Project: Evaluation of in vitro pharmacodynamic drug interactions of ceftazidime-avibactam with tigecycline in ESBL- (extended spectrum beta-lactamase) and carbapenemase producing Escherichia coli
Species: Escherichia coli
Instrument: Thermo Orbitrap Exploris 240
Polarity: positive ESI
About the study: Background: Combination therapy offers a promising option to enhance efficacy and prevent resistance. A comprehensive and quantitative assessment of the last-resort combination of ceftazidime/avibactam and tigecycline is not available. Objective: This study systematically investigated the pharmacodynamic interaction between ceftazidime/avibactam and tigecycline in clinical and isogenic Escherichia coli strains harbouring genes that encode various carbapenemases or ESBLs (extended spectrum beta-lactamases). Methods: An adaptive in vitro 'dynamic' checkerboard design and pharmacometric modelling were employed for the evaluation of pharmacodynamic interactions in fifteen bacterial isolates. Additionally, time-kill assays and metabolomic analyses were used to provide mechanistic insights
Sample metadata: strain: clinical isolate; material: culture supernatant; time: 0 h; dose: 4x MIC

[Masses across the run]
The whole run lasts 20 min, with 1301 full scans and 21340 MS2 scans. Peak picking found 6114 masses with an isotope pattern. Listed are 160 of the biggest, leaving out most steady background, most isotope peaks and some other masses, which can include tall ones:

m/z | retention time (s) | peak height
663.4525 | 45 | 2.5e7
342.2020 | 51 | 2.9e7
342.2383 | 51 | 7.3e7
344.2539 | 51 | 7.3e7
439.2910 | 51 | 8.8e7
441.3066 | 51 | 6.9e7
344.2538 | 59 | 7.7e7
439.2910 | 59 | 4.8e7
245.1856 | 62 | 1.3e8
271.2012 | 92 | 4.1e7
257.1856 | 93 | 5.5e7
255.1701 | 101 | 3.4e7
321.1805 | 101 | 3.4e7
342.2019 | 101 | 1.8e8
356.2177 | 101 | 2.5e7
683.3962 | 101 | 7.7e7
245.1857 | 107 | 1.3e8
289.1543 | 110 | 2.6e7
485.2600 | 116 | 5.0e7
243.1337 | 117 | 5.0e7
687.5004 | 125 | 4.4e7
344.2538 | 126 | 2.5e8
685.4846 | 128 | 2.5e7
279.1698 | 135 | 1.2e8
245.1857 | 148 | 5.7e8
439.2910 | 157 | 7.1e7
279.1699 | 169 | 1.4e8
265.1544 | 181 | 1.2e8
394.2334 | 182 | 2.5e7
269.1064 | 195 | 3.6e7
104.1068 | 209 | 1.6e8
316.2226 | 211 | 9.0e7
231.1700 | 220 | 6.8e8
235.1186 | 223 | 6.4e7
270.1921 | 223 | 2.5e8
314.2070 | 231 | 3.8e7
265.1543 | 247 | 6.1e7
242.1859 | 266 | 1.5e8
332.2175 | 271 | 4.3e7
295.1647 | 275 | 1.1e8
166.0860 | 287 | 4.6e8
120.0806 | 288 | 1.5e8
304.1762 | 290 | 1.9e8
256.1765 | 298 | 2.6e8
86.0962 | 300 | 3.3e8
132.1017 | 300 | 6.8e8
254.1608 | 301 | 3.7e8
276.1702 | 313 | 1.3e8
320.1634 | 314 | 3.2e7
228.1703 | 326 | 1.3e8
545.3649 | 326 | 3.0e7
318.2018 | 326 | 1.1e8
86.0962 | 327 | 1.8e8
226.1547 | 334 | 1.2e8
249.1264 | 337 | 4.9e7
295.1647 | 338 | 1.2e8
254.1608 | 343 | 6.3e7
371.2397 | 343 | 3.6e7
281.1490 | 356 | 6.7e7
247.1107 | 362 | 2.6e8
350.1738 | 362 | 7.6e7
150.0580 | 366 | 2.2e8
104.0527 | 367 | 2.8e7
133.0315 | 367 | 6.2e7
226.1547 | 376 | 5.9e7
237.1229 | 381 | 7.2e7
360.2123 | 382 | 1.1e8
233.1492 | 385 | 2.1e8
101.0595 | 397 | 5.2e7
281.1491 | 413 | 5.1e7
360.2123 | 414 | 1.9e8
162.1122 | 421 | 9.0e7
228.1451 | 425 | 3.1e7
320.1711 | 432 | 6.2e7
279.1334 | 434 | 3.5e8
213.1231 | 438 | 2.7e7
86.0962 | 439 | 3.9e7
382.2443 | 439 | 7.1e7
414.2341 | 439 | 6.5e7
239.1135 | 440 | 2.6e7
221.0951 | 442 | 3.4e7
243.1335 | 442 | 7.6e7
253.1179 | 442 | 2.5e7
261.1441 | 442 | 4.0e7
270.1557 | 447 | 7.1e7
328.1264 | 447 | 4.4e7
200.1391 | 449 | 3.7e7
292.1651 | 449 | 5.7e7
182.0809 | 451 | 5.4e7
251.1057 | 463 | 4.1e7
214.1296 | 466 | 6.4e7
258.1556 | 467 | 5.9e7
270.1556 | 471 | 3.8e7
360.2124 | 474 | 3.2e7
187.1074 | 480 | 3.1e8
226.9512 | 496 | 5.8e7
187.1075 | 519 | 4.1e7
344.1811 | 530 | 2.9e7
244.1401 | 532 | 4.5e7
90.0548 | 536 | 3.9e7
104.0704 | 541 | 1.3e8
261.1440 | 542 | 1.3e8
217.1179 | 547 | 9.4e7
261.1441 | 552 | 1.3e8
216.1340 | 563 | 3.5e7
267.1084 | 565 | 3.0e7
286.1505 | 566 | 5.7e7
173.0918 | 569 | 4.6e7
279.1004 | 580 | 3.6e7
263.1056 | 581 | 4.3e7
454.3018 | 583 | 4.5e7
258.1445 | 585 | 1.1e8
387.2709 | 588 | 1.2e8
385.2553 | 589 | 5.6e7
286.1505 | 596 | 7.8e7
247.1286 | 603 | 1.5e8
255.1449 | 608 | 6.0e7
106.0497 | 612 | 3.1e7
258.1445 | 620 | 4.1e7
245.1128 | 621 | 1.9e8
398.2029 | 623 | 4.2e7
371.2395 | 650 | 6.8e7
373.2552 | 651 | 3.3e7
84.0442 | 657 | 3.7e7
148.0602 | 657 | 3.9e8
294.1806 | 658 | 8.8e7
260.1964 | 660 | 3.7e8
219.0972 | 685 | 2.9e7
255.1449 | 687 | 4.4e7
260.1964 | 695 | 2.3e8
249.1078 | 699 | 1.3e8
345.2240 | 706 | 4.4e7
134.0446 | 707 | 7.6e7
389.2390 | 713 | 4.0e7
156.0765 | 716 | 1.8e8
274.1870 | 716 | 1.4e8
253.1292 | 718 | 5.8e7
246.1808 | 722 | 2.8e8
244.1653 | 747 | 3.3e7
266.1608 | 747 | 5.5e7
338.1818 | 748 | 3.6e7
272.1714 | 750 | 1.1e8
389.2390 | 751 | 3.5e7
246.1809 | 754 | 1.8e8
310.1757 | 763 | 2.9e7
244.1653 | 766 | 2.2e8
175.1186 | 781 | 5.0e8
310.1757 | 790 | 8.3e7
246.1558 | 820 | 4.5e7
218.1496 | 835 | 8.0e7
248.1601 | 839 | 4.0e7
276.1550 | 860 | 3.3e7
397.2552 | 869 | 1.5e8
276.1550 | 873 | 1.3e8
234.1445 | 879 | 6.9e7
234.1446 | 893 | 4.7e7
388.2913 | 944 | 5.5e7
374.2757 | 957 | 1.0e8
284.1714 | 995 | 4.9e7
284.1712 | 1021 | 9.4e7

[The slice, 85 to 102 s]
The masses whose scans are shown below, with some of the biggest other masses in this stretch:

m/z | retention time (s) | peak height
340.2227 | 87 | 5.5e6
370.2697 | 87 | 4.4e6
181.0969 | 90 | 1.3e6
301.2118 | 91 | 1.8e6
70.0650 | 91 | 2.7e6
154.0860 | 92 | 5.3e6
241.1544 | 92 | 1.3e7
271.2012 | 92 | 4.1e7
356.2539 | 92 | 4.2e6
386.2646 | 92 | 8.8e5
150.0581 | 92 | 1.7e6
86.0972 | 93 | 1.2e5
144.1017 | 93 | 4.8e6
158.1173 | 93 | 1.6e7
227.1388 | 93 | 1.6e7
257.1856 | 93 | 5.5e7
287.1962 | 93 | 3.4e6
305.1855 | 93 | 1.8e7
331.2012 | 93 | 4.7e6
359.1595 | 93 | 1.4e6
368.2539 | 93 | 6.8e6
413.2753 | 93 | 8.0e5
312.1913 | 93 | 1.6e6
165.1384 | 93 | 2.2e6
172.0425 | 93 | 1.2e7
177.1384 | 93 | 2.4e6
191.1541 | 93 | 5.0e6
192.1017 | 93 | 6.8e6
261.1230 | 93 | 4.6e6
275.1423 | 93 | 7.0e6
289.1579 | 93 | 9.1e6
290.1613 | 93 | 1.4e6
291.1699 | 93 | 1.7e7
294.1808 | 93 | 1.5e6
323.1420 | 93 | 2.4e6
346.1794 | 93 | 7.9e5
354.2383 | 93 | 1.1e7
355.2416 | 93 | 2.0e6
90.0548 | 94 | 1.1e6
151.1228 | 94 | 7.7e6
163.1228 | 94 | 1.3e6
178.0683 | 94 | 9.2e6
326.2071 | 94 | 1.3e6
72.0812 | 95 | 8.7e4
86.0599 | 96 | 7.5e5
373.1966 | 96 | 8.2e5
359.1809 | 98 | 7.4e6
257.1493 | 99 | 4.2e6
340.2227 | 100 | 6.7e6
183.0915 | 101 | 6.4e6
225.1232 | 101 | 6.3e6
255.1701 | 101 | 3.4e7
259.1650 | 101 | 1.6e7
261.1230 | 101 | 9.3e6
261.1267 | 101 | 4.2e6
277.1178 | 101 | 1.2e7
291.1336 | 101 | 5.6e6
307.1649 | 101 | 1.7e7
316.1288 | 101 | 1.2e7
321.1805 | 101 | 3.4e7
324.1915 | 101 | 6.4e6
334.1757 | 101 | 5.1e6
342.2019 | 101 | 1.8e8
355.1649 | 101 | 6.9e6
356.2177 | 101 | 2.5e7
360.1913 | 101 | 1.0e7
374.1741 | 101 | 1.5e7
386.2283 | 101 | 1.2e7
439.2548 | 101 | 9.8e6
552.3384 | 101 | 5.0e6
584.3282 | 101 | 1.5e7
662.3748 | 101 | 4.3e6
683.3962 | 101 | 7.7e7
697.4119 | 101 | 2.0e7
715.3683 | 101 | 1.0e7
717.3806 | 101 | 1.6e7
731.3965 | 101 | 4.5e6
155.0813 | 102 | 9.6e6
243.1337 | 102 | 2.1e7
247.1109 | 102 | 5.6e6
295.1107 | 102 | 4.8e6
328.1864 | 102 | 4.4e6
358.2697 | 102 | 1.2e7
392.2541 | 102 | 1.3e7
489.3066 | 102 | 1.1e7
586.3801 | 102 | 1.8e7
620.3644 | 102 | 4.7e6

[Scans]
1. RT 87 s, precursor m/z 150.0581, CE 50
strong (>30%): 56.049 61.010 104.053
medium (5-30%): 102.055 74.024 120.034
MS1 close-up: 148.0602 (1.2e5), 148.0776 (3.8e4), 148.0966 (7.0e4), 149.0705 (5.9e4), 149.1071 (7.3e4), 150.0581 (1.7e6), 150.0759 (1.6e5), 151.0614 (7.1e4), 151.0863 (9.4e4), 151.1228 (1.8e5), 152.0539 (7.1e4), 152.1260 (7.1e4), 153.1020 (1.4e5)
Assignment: Neutral formula C5H11NO2S ([M+H]+); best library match Methionine, SMILES CSCCC(N)C(=O)O.
Assigned peaks: 56.049 C3H6N+ | 61.010 C2H5S+ | 74.024 C2H4NO2+ | 102.055 C4H8NO2+ | 104.053 C4H10NS+

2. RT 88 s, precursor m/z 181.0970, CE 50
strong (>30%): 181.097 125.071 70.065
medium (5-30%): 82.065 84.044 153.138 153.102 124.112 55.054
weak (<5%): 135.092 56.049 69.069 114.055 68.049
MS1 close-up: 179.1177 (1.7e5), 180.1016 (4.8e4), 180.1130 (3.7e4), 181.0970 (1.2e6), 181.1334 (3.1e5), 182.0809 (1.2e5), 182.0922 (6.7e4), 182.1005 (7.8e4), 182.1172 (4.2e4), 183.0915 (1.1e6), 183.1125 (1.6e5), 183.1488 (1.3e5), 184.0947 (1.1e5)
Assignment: Ion formula C9H13N2O2+; adduct and structure open. Confidence 0.99.
Assigned peaks: 55.054 C4H7+ | 56.049 C3H6N+ | 68.049 C4H6N+ | 69.069 C5H9+ | 70.065 C4H8N+ | 82.065 C5H8N+ | 84.044 C4H6NO+ | 114.055 C5H8NO2+ | 125.071 C6H9N2O+ | 135.092 C8H11N2+ | 153.102 C8H13N2O+ | 181.097 C9H13N2O2+ precursor

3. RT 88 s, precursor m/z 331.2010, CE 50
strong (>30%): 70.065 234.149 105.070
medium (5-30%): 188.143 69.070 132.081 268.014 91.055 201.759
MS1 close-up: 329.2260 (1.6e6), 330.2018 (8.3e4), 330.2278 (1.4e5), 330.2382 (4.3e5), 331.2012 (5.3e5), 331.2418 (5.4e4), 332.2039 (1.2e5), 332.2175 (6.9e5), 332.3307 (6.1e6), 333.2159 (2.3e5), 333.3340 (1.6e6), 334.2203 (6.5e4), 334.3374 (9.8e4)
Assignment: Ion formula C19H27N2O3+; adduct and structure open. Confidence 0.94.
Assigned peaks: 69.070 C5H9+ | 70.065 C4H8N+ | 91.055 C7H7+ | 105.070 C8H9+ | 132.081 C9H10N+ | 188.143 C13H18N+ | 234.149 C14H20NO2+

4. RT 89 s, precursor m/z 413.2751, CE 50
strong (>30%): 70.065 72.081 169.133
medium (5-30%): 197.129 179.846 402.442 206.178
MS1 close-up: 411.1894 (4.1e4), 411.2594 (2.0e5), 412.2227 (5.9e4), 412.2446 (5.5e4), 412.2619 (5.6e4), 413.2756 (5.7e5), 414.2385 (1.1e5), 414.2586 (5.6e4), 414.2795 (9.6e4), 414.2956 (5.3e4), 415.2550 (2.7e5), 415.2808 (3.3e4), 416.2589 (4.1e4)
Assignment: Likely formula C20H36N4O5 ([M+H]+, ion C20H37N4O5+). Confidence 0.99.
Structure candidates for C20H36N4O5 [M+H]+, most likely first: CC(C)C(NC(=O)C(NC(=O)C(NC(=O)C1CCCN1)C(C)C)C(C)C)C(=O)O (in silico): 20% | not listed: 80%
Assigned peaks: 70.065 C4H8N+ | 72.081 C4H10N+ | 169.133 C9H17N2O+ | 197.129 C10H17N2O2+

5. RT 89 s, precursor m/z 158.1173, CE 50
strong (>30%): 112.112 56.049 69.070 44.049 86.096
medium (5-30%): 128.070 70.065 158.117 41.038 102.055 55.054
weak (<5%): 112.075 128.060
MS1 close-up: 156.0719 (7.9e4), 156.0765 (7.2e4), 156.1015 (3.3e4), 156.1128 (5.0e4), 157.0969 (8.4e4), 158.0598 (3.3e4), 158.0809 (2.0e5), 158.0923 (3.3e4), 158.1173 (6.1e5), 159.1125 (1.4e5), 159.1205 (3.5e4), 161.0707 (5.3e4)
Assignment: Ion formula C8H16NO2+; adduct and structure open. Confidence 1.00.
Assigned peaks: 41.038 C3H5+ | 44.049 C2H6N+ | 55.054 C4H7+ | 56.049 C3H6N+ | 69.070 C5H9+ | 70.065 C4H8N+ | 86.096 C5H12N+ | 102.055 C4H8NO2+ | 112.075 C6H10NO+ | 112.112 C7H14N+ | 128.070 C6H10NO2+ | 158.117 C8H16NO2+ precursor

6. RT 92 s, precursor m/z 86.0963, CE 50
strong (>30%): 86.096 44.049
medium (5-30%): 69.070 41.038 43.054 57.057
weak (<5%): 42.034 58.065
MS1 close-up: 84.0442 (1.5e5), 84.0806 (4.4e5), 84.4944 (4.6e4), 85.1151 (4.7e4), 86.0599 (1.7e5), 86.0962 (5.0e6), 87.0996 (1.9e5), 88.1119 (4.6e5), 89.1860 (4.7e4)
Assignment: Ion formula C5H12N+; adduct and structure open. Confidence 1.00.
Assigned peaks: 41.038 C3H5+ | 42.034 C2H4N+ | 43.054 C3H7+ | 44.049 C2H6N+ | 69.070 C5H9+ | 86.096 C5H12N+ precursor

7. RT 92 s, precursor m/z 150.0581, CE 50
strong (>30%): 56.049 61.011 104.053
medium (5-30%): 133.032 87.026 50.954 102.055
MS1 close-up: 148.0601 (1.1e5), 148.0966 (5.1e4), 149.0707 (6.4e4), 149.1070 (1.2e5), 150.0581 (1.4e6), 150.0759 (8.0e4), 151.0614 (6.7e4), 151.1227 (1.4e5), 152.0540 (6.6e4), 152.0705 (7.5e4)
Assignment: [M+H]+, C5H11NO2S, CSCCC(N)C(=O)O, Methionine [level 2].
Assigned peaks: 56.049 C3H6N+ | 61.011 C2H5S+ | 87.026 C4H7S+ | 102.055 C4H8NO2+ | 104.053 C4H10NS+ | 133.032 C5H9O2S+

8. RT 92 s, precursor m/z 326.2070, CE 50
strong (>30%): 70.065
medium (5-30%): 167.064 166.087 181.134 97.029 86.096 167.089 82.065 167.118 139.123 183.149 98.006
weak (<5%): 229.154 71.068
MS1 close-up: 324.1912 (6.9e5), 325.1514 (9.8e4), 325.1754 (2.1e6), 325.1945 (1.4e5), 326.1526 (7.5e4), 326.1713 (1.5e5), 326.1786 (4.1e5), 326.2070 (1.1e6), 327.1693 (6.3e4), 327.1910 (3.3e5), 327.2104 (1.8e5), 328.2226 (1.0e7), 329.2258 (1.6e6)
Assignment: Likely formula C16H27N3O4 ([M+H]+, ion C16H28N3O4+). Confidence 0.98.
Assigned peaks: 70.065 C4H8N+ | 82.065 C5H8N+ | 86.096 C5H12N+ | 97.029 C5H5O2+ | 139.123 C8H15N2+ | 166.087 C9H12NO2+ | 167.118 C9H15N2O+ | 181.134 C10H17N2O+ | 183.149 C10H19N2O+ | 229.154 C11H21N2O3+

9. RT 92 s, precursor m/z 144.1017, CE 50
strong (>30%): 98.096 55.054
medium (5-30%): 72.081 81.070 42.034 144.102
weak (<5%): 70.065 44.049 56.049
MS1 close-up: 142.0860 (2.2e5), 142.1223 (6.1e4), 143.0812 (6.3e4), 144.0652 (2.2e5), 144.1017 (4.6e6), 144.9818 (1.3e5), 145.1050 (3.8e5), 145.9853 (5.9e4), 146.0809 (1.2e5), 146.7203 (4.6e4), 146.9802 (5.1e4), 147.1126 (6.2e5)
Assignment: Ion formula C7H14NO2+; adduct and structure open. Confidence 1.00.
Assigned peaks: 42.034 C2H4N+ | 44.049 C2H6N+ | 55.054 C4H7+ | 70.065 C4H8N+ | 72.081 C4H10N+ | 81.070 C6H9+ | 98.096 C6H12N+ | 144.102 C7H14NO2+ precursor

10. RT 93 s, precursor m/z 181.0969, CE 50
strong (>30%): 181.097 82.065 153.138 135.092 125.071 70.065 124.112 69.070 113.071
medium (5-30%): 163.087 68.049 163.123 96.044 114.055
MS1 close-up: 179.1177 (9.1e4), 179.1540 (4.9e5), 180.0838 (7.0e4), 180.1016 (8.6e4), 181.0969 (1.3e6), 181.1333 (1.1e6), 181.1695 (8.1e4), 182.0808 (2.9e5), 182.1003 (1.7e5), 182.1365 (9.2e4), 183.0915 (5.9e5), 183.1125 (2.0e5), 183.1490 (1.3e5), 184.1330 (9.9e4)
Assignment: Ion formula C9H13N2O2+; adduct and structure open. Confidence 0.97.
Assigned peaks: 68.049 C4H6N+ | 69.070 C5H9+ | 70.065 C4H8N+ | 82.065 C5H8N+ | 96.044 C5H6NO+ | 113.071 C5H9N2O+ | 114.055 C5H8NO2+ | 125.071 C6H9N2O+ | 135.092 C8H11N2+ | 163.087 C9H11N2O+ | 181.097 C9H13N2O2+ precursor

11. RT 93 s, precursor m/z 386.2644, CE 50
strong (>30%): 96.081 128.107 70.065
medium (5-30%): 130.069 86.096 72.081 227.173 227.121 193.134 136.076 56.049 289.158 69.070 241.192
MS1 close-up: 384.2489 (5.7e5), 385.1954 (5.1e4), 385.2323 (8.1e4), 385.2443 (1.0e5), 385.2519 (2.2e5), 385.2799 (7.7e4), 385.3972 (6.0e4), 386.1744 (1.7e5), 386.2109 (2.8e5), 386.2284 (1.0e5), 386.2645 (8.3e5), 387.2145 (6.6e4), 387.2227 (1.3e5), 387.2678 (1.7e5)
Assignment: Ion formula probably C19H36N3O5+. Confidence 0.58.
Assigned peaks: 56.049 C3H6N+ | 69.070 C5H9+ | 70.065 C4H8N+ | 72.081 C4H10N+ | 86.096 C5H12N+ | 96.081 C6H10N+ | 128.107 C7H14NO+ | 136.076 C8H10NO+ | 193.134 C11H17N2O+

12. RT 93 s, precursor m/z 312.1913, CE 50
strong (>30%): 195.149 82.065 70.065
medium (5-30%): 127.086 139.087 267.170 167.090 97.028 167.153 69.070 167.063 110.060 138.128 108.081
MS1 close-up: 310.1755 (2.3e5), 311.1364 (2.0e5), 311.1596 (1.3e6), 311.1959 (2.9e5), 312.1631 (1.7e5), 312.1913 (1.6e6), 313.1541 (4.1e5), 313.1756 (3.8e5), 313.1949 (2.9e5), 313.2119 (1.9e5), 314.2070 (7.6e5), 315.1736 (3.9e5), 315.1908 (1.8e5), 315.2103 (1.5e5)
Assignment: Ion formula probably C15H26N3O4+. Confidence 0.53.
Assigned peaks: 69.070 C5H9+ | 70.065 C4H8N+ | 82.065 C5H8N+ | 97.028 C5H5O2+ | 108.081 C7H10N+ | 110.060 C6H8NO+ | 127.086 C6H11N2O+ | 138.128 C9H16N+ | 139.087 C7H11N2O+ | 167.153 C10H19N2+ | 195.149 C11H19N2O+ | 267.170 C14H23N2O3+

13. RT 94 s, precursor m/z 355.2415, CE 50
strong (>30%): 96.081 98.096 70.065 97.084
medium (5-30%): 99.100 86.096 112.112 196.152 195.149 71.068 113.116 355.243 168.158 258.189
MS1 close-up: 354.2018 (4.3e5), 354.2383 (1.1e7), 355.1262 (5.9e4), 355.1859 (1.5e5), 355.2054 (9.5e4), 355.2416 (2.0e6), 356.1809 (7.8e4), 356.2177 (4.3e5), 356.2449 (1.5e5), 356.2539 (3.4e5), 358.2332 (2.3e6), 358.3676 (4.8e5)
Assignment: Likely formula C18H31N3O4 ([M+H]+, ion C18H32N3O4+). The selected precursor is its M+1 isotope peak. Confidence 0.80.

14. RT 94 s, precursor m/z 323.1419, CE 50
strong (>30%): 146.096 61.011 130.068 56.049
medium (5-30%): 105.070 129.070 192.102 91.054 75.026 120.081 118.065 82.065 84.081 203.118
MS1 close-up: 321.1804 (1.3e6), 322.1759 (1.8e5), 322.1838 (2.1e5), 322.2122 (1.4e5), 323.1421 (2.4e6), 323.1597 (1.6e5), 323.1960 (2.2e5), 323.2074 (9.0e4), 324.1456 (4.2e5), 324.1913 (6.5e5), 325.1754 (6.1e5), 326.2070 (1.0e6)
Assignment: Likely formula C16H22N2O3S ([M+H]+, ion C16H23N2O3S+). Confidence 0.76. Likely class: Carboxylic acids and derivatives.
Assigned peaks: 56.049 C3H6N+ | 61.011 C2H5S+ | 75.026 C3H7S+ | 82.065 C5H8N+ | 84.081 C5H10N+ | 91.054 C7H7+ | 105.070 C8H9+ | 118.065 C8H8N+ | 120.081 C8H10N+ | 129.070 C10H9+ | 130.068 C6H12NS+ | 146.096 C10H12N+ | 192.102 C11H14NO2+ | 203.118 C12H15N2O+

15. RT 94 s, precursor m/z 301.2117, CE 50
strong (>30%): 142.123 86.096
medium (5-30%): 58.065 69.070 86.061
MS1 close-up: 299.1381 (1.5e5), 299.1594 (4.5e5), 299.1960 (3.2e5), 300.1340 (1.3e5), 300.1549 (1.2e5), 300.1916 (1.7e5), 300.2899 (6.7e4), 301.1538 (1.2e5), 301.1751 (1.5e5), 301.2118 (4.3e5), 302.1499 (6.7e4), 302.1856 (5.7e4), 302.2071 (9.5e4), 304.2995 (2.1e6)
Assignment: Likely formula C15H28N2O4 ([M+H]+, ion C15H29N2O4+). Confidence 0.92.
Assigned peaks: 58.065 C3H8N+ | 69.070 C5H9+ | 86.061 C4H8NO+ | 86.096 C5H12N+ | 142.123 C8H16NO+

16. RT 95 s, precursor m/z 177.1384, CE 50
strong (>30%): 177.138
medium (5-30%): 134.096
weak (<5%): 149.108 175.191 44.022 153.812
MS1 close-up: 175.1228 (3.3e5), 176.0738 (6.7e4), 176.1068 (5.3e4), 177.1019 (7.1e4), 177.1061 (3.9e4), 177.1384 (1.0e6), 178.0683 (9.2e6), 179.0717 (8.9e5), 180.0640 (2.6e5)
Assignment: Likely formula C11H16N2 ([M+H]+, ion C11H17N2+). Confidence 0.71.
Structure candidates for C11H16N2 [M+H]+, most likely first: 1-(3-Methylphenyl)piperazine, Cc1cccc(N2CCNCC2)c1: 27% | not listed: 73%
Assigned peaks: 134.096 C9H12N+ | 149.108 C9H13N2+ | 177.138 C11H17N2+ precursor

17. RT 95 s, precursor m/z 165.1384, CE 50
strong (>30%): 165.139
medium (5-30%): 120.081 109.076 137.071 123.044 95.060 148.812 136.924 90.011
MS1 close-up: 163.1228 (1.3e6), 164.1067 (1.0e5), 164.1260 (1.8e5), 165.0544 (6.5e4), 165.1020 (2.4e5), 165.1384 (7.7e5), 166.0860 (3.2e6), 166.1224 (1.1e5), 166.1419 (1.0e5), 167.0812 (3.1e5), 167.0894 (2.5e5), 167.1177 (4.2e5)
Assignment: Ion formula probably C10H17N2+.

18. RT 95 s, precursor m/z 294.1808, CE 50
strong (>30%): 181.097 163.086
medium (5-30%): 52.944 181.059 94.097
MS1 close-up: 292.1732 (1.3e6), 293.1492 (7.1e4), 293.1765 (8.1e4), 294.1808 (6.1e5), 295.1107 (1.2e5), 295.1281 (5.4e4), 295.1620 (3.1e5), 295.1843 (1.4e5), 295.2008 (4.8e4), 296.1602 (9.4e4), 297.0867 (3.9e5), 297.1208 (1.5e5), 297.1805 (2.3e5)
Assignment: Likely formula C15H23N3O3 ([M+H]+, ion C15H24N3O3+). Confidence 0.75.
Assigned peaks: 163.086 C9H11N2O+ | 181.097 C9H13N2O2+

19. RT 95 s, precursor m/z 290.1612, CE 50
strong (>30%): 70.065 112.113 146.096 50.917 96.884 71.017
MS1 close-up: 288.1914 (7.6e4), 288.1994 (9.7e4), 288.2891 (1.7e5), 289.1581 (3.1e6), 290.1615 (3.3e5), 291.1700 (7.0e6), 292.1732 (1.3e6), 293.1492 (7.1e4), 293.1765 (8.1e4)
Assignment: Likely formula C13H24N2O3S ([M+H]+, ion C13H25N2O3S+). The selected precursor is its M+1 isotope peak. Confidence 0.72.

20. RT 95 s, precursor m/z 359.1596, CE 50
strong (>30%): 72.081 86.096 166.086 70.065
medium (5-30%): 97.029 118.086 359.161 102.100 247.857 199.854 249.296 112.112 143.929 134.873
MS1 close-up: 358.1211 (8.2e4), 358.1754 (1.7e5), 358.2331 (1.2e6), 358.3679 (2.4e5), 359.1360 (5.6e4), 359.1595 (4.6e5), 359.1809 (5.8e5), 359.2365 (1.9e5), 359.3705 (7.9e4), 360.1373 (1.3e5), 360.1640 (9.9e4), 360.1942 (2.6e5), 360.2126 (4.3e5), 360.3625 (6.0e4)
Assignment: Likely formula C19H22N2O5 ([M+H]+, ion C19H23N2O5+). This scan alone may not settle the call. Confidence 0.89. The spectrum may be mixed.
Assigned peaks: 70.065 C4H8N+ | 72.081 C4H10N+ | 86.096 C5H12N+ | 97.029 C5H5O2+ | 112.112 C7H14N+ | 118.086 C5H12NO2+ | 166.086 C9H12NO2+ | 359.161 C19H23N2O5+ precursor

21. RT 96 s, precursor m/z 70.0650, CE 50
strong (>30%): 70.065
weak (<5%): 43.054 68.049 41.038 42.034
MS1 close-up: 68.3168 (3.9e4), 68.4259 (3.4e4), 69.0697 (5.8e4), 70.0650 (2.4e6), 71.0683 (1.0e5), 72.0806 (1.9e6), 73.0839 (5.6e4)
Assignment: Likely formula C4H7N ([M+H]+, ion C4H8N+). Confidence 0.88.
Structure candidates for C4H7N [M+H]+, most likely first: 1-Pyrroline, C1=NCCC1: 20% | not listed: 80%
Assigned peaks: 41.038 C3H5+ | 42.034 C2H4N+ | 43.054 C3H7+ | 70.065 C4H8N+ precursor

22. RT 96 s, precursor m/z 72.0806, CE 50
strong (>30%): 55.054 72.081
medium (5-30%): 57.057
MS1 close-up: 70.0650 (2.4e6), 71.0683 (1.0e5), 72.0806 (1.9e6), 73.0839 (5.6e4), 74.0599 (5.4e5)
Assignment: Ion formula C4H10N+; adduct and structure open. Possibly formed in the source. Confidence 1.00.
Assigned peaks: 55.054 C4H7+ | 72.081 C4H10N+ precursor

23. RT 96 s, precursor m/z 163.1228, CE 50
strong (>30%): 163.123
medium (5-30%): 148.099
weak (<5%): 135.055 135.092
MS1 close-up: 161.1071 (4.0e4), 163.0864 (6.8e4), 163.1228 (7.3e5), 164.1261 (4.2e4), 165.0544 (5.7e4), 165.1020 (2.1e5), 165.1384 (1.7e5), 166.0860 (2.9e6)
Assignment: Likely formula C10H14N2 ([M+H]+, ion C10H15N2+). Confidence 0.83.
Structure candidates for C10H14N2 [M+H]+, most likely first: 1-methyl-3,4-dihydro-2H-quinolin-7-amine, CN1CCCc2ccc(N)cc21: 11% | CCc1c(C)nc2n1CCC=C2 (in silico): 7% | not listed: 82%
Assigned peaks: 135.092 C8H11N2+ | 148.099 C9H12N2+• | 163.123 C10H15N2+ precursor

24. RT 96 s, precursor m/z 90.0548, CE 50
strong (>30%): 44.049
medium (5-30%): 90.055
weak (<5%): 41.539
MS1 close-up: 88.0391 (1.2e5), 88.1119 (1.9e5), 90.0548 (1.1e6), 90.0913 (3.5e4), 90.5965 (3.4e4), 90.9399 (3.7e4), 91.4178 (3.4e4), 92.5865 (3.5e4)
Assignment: Likely formula C3H7NO2 ([M+H]+, ion C3H8NO2+). This scan alone may not settle the call. Confidence 0.71.
Structure candidates for C3H7NO2 [M+H]+, most likely first: Alanine, CC(N)C(=O)O: 26% | not listed: 74%
Assigned peaks: 44.049 C2H6N+ | 90.055 C3H8NO2+ precursor

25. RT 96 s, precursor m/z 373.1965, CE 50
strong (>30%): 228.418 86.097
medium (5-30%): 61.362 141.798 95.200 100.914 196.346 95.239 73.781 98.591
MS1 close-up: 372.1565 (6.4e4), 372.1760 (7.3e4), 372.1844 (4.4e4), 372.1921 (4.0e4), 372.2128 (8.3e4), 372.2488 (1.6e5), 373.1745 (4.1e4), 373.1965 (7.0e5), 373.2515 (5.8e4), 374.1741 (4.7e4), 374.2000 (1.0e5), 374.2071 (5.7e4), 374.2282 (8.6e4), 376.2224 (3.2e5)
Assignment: Ion formula C17H29N2O7+; adduct and structure open. This scan alone may not settle the call. Much of the strong signal is not assigned to this ion.

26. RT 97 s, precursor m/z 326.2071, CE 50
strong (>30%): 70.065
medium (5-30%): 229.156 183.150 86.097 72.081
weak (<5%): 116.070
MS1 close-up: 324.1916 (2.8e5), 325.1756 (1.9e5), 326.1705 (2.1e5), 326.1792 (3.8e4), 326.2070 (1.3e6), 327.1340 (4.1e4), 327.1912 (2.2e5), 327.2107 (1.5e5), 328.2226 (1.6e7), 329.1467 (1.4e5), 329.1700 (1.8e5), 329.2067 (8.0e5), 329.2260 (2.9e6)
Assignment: Likely formula C16H27N3O4 ([M+H]+, ion C16H28N3O4+). Confidence 0.99.
Structure candidates for C16H27N3O4 [M+H]+, most likely first: Pro-Ile-Pro, CCC(C)C(NC(=O)C1CCCN1)C(=O)N1CCCC1C(=O)O: 16% | Ile-Pro-Pro, CCC(C)C(N)C(=O)N1CCCC1C(=O)N1CCCC1C(=O)O: 8% | Pro-Leu-Pro, CC(C)CC(NC(=O)C1CCCN1)C(=O)N1CCCC1C(=O)O: 7% | not listed: 69%
Assigned peaks: 70.065 C4H8N+ | 72.081 C4H10N+ | 86.097 C5H12N+ | 116.070 C5H10NO2+ | 183.150 C10H19N2O+

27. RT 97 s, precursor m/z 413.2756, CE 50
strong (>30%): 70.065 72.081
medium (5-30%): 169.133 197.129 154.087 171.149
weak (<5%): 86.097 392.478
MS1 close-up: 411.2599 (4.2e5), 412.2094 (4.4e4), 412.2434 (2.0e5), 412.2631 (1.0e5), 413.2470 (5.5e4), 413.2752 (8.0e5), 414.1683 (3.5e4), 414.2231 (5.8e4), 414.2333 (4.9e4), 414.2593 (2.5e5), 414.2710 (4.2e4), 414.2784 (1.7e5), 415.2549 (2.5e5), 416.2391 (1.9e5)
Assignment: Likely formula C20H36N4O5 ([M+H]+, ion C20H37N4O5+). Confidence 0.99.
Structure candidates for C20H36N4O5 [M+H]+, most likely first: CC(C)C(NC(=O)C(NC(=O)C(NC(=O)C1CCCN1)C(C)C)C(C)C)C(=O)O (in silico): 20% | not listed: 80%
Assigned peaks: 70.065 C4H8N+ | 72.081 C4H10N+ | 86.097 C5H12N+ | 154.087 C8H12NO2+ | 169.133 C9H17N2O+ | 171.149 C9H19N2O+ | 197.129 C10H17N2O2+

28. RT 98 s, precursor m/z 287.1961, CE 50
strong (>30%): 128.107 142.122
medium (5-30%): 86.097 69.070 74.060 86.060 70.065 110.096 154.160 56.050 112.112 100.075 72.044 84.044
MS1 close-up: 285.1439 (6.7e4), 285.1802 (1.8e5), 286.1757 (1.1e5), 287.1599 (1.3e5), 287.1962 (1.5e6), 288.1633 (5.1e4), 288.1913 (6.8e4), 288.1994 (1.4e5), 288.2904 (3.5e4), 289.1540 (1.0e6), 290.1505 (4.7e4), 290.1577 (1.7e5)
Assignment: Ion formula C14H27N2O4+; adduct and structure open. Confidence 0.95.
Assigned peaks: 56.050 C3H6N+ | 69.070 C5H9+ | 70.065 C4H8N+ | 72.044 C3H6NO+ | 74.060 C3H8NO+ | 84.044 C4H6NO+ | 86.060 C4H8NO+ | 86.097 C5H12N+ | 100.075 C5H10NO+ | 110.096 C7H12N+ | 112.112 C7H14N+ | 128.107 C7H14NO+ | 142.122 C8H16NO+ | 154.160 C10H20N+

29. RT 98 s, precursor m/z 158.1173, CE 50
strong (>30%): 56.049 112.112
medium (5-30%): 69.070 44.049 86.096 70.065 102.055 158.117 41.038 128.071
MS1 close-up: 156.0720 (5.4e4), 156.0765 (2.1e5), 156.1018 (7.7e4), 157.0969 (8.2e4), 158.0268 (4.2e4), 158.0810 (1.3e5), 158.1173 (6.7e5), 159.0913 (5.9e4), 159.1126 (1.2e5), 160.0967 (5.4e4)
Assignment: Ion formula C8H16NO2+; adduct and structure open. Confidence 1.00.
Assigned peaks: 41.038 C3H5+ | 44.049 C2H6N+ | 56.049 C3H6N+ | 69.070 C5H9+ | 70.065 C4H8N+ | 86.096 C5H12N+ | 102.055 C4H8NO2+ | 112.112 C7H14N+ | 128.071 C6H10NO2+ | 158.117 C8H16NO2+ precursor

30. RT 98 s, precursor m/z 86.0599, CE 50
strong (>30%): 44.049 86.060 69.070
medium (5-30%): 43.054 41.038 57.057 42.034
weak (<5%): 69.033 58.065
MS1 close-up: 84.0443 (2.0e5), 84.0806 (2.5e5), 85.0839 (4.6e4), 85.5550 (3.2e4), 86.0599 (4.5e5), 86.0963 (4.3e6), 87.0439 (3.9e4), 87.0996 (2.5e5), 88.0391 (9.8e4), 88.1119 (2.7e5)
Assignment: Likely formula C4H7NO ([M+H]+, ion C4H8NO+). Confidence 0.90. The spectrum may be mixed.
Structure candidates for C4H7NO [M+H]+, most likely first: pyrrolidin-3-one, O=C1CCNC1: 10% | 2-methylazetidin-3-one, CC1NCC1=O: 3% | not listed: 87%
Assigned peaks: 41.038 C3H5+ | 42.034 C2H4N+ | 43.054 C3H7+ | 44.049 C2H6N+ | 86.060 C4H8NO+ precursor

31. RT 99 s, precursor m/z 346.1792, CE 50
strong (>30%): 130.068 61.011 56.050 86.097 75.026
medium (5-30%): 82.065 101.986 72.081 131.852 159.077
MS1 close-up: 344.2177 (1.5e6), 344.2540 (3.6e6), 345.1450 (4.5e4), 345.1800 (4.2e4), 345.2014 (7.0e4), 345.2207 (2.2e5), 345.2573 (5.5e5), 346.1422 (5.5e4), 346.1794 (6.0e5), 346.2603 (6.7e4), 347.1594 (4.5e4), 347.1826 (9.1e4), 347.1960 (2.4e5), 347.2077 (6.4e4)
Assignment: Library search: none. Ranked ion formulas (unconfirmed): C15H28N3O4S+ 0.73. If right, neutral C15H27N3O4S, [M+H]+. Assuming C15H28N3O4S+: fragments: 159.077 C6H11N2O3+, 130.068 C6H12NS+, 86.097 C5H12N+, 82.065 C5H8N+, 75.026 C3H7S+, 72.081 C4H10N+, 61.011 C2H5S+, 56.050 C3H6N+.

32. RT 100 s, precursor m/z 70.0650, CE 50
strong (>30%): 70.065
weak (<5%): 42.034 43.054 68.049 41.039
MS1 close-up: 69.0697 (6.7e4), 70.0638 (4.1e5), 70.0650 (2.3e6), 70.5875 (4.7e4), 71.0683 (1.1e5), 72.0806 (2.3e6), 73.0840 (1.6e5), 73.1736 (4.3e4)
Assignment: Likely formula C4H7N ([M+H]+, ion C4H8N+). Confidence 0.86.
Structure candidates for C4H7N [M+H]+, most likely first: 1-Pyrroline, C1=NCCC1: 20% | not listed: 80%
Assigned peaks: 41.039 C3H5+ | 42.034 C2H4N+ | 43.054 C3H7+ | 70.065 C4H8N+ precursor

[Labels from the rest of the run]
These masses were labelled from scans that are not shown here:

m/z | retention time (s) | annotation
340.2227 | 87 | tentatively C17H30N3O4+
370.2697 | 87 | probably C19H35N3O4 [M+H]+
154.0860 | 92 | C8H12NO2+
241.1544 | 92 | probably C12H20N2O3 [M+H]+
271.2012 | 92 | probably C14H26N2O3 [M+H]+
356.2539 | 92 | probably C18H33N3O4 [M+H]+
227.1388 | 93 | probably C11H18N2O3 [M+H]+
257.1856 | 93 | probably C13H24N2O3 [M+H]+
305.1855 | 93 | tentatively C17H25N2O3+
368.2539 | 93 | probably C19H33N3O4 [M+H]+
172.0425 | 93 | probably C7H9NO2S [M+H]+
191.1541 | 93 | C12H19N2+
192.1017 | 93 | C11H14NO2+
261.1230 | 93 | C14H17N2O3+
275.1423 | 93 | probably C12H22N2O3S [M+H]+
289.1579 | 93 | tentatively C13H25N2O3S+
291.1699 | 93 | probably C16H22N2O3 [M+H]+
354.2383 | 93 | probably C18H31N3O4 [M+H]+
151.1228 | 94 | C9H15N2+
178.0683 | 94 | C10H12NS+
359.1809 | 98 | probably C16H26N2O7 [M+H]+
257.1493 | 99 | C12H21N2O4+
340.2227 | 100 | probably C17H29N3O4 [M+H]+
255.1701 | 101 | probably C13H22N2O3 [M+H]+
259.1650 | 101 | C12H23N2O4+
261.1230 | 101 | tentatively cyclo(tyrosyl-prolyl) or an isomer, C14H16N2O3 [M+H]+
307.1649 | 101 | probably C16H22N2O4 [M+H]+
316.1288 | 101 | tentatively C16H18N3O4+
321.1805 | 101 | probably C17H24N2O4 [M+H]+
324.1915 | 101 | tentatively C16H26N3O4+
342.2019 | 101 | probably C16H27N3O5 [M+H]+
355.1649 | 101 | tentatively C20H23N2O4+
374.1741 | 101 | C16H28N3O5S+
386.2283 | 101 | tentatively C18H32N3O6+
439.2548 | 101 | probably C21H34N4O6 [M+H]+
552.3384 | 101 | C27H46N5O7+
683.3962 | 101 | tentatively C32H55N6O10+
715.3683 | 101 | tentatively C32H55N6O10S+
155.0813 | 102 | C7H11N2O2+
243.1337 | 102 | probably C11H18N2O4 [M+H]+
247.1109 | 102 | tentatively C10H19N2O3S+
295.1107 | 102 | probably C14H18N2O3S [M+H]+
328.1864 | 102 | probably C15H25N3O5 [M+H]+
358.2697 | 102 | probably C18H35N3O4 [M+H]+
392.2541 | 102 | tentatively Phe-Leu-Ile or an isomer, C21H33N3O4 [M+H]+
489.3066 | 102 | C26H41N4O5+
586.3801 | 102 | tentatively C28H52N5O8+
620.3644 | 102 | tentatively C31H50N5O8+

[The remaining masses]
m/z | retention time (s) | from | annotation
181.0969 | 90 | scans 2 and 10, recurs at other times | C9H13N2O2+ (perhaps background, or a peak's tail)
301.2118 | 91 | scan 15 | probably C15H28N2O4 [M+H]+
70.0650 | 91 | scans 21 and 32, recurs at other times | probably C4H7N [M+H]+ (perhaps background, or a peak's tail)
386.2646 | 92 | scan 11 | tentatively C19H36N3O5+
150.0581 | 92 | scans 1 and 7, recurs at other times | putatively Methionine, C5H11NO2S [M+H]+ (perhaps background, or a peak's tail)
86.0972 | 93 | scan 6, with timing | C5H12N+, probably an in-source fragment of the molecule that gives 287.1962 (C14H27N2O4+)
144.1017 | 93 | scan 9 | C7H14NO2+
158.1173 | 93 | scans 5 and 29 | C8H16NO2+
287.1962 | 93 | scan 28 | C14H27N2O4+
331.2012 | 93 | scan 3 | C19H27N2O3+
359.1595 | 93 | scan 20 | probably C19H22N2O5 [M+H]+ (the spectrum may be mixed)
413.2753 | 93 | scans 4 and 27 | probably C20H36N4O5 [M+H]+
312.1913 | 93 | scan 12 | tentatively C15H26N3O4+
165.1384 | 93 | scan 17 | tentatively C10H17N2+
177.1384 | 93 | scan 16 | probably C11H16N2 [M+H]+
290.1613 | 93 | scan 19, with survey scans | probably an isotope peak of 289.1579
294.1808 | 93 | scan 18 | probably C15H23N3O3 [M+H]+
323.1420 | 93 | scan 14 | probably C16H22N2O3S [M+H]+
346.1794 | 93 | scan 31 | unassigned
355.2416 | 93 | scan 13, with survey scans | probably an isotope peak of 354.2383
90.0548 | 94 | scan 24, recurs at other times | probably C3H7NO2 [M+H]+ (perhaps background, or a peak's tail)
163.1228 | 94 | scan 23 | probably C10H14N2 [M+H]+
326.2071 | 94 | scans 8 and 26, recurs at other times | probably C16H27N3O4 [M+H]+ (perhaps background, or a peak's tail)
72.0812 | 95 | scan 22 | C4H10N+
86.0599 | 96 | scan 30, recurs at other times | probably C4H7NO [M+H]+ (the spectrum may be mixed) (perhaps background, or a peak's tail)
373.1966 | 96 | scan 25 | probably C17H29N2O7+ (the spectrum may be mixed)
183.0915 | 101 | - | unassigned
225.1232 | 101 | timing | probably [M+H-H2O]+ of the molecule that gives 243.1337 (C11H18N2O4)
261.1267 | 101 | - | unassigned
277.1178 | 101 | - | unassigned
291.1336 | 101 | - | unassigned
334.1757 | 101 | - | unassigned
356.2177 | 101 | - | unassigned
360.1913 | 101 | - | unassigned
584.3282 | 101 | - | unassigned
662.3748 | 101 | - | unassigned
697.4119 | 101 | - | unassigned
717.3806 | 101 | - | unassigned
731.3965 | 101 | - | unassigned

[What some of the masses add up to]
- At 102 s, 2 masses probably come from one molecule, C11H18N2O4: 243.1337 [M+H]+ and 225.1232 [M+H-H2O]+.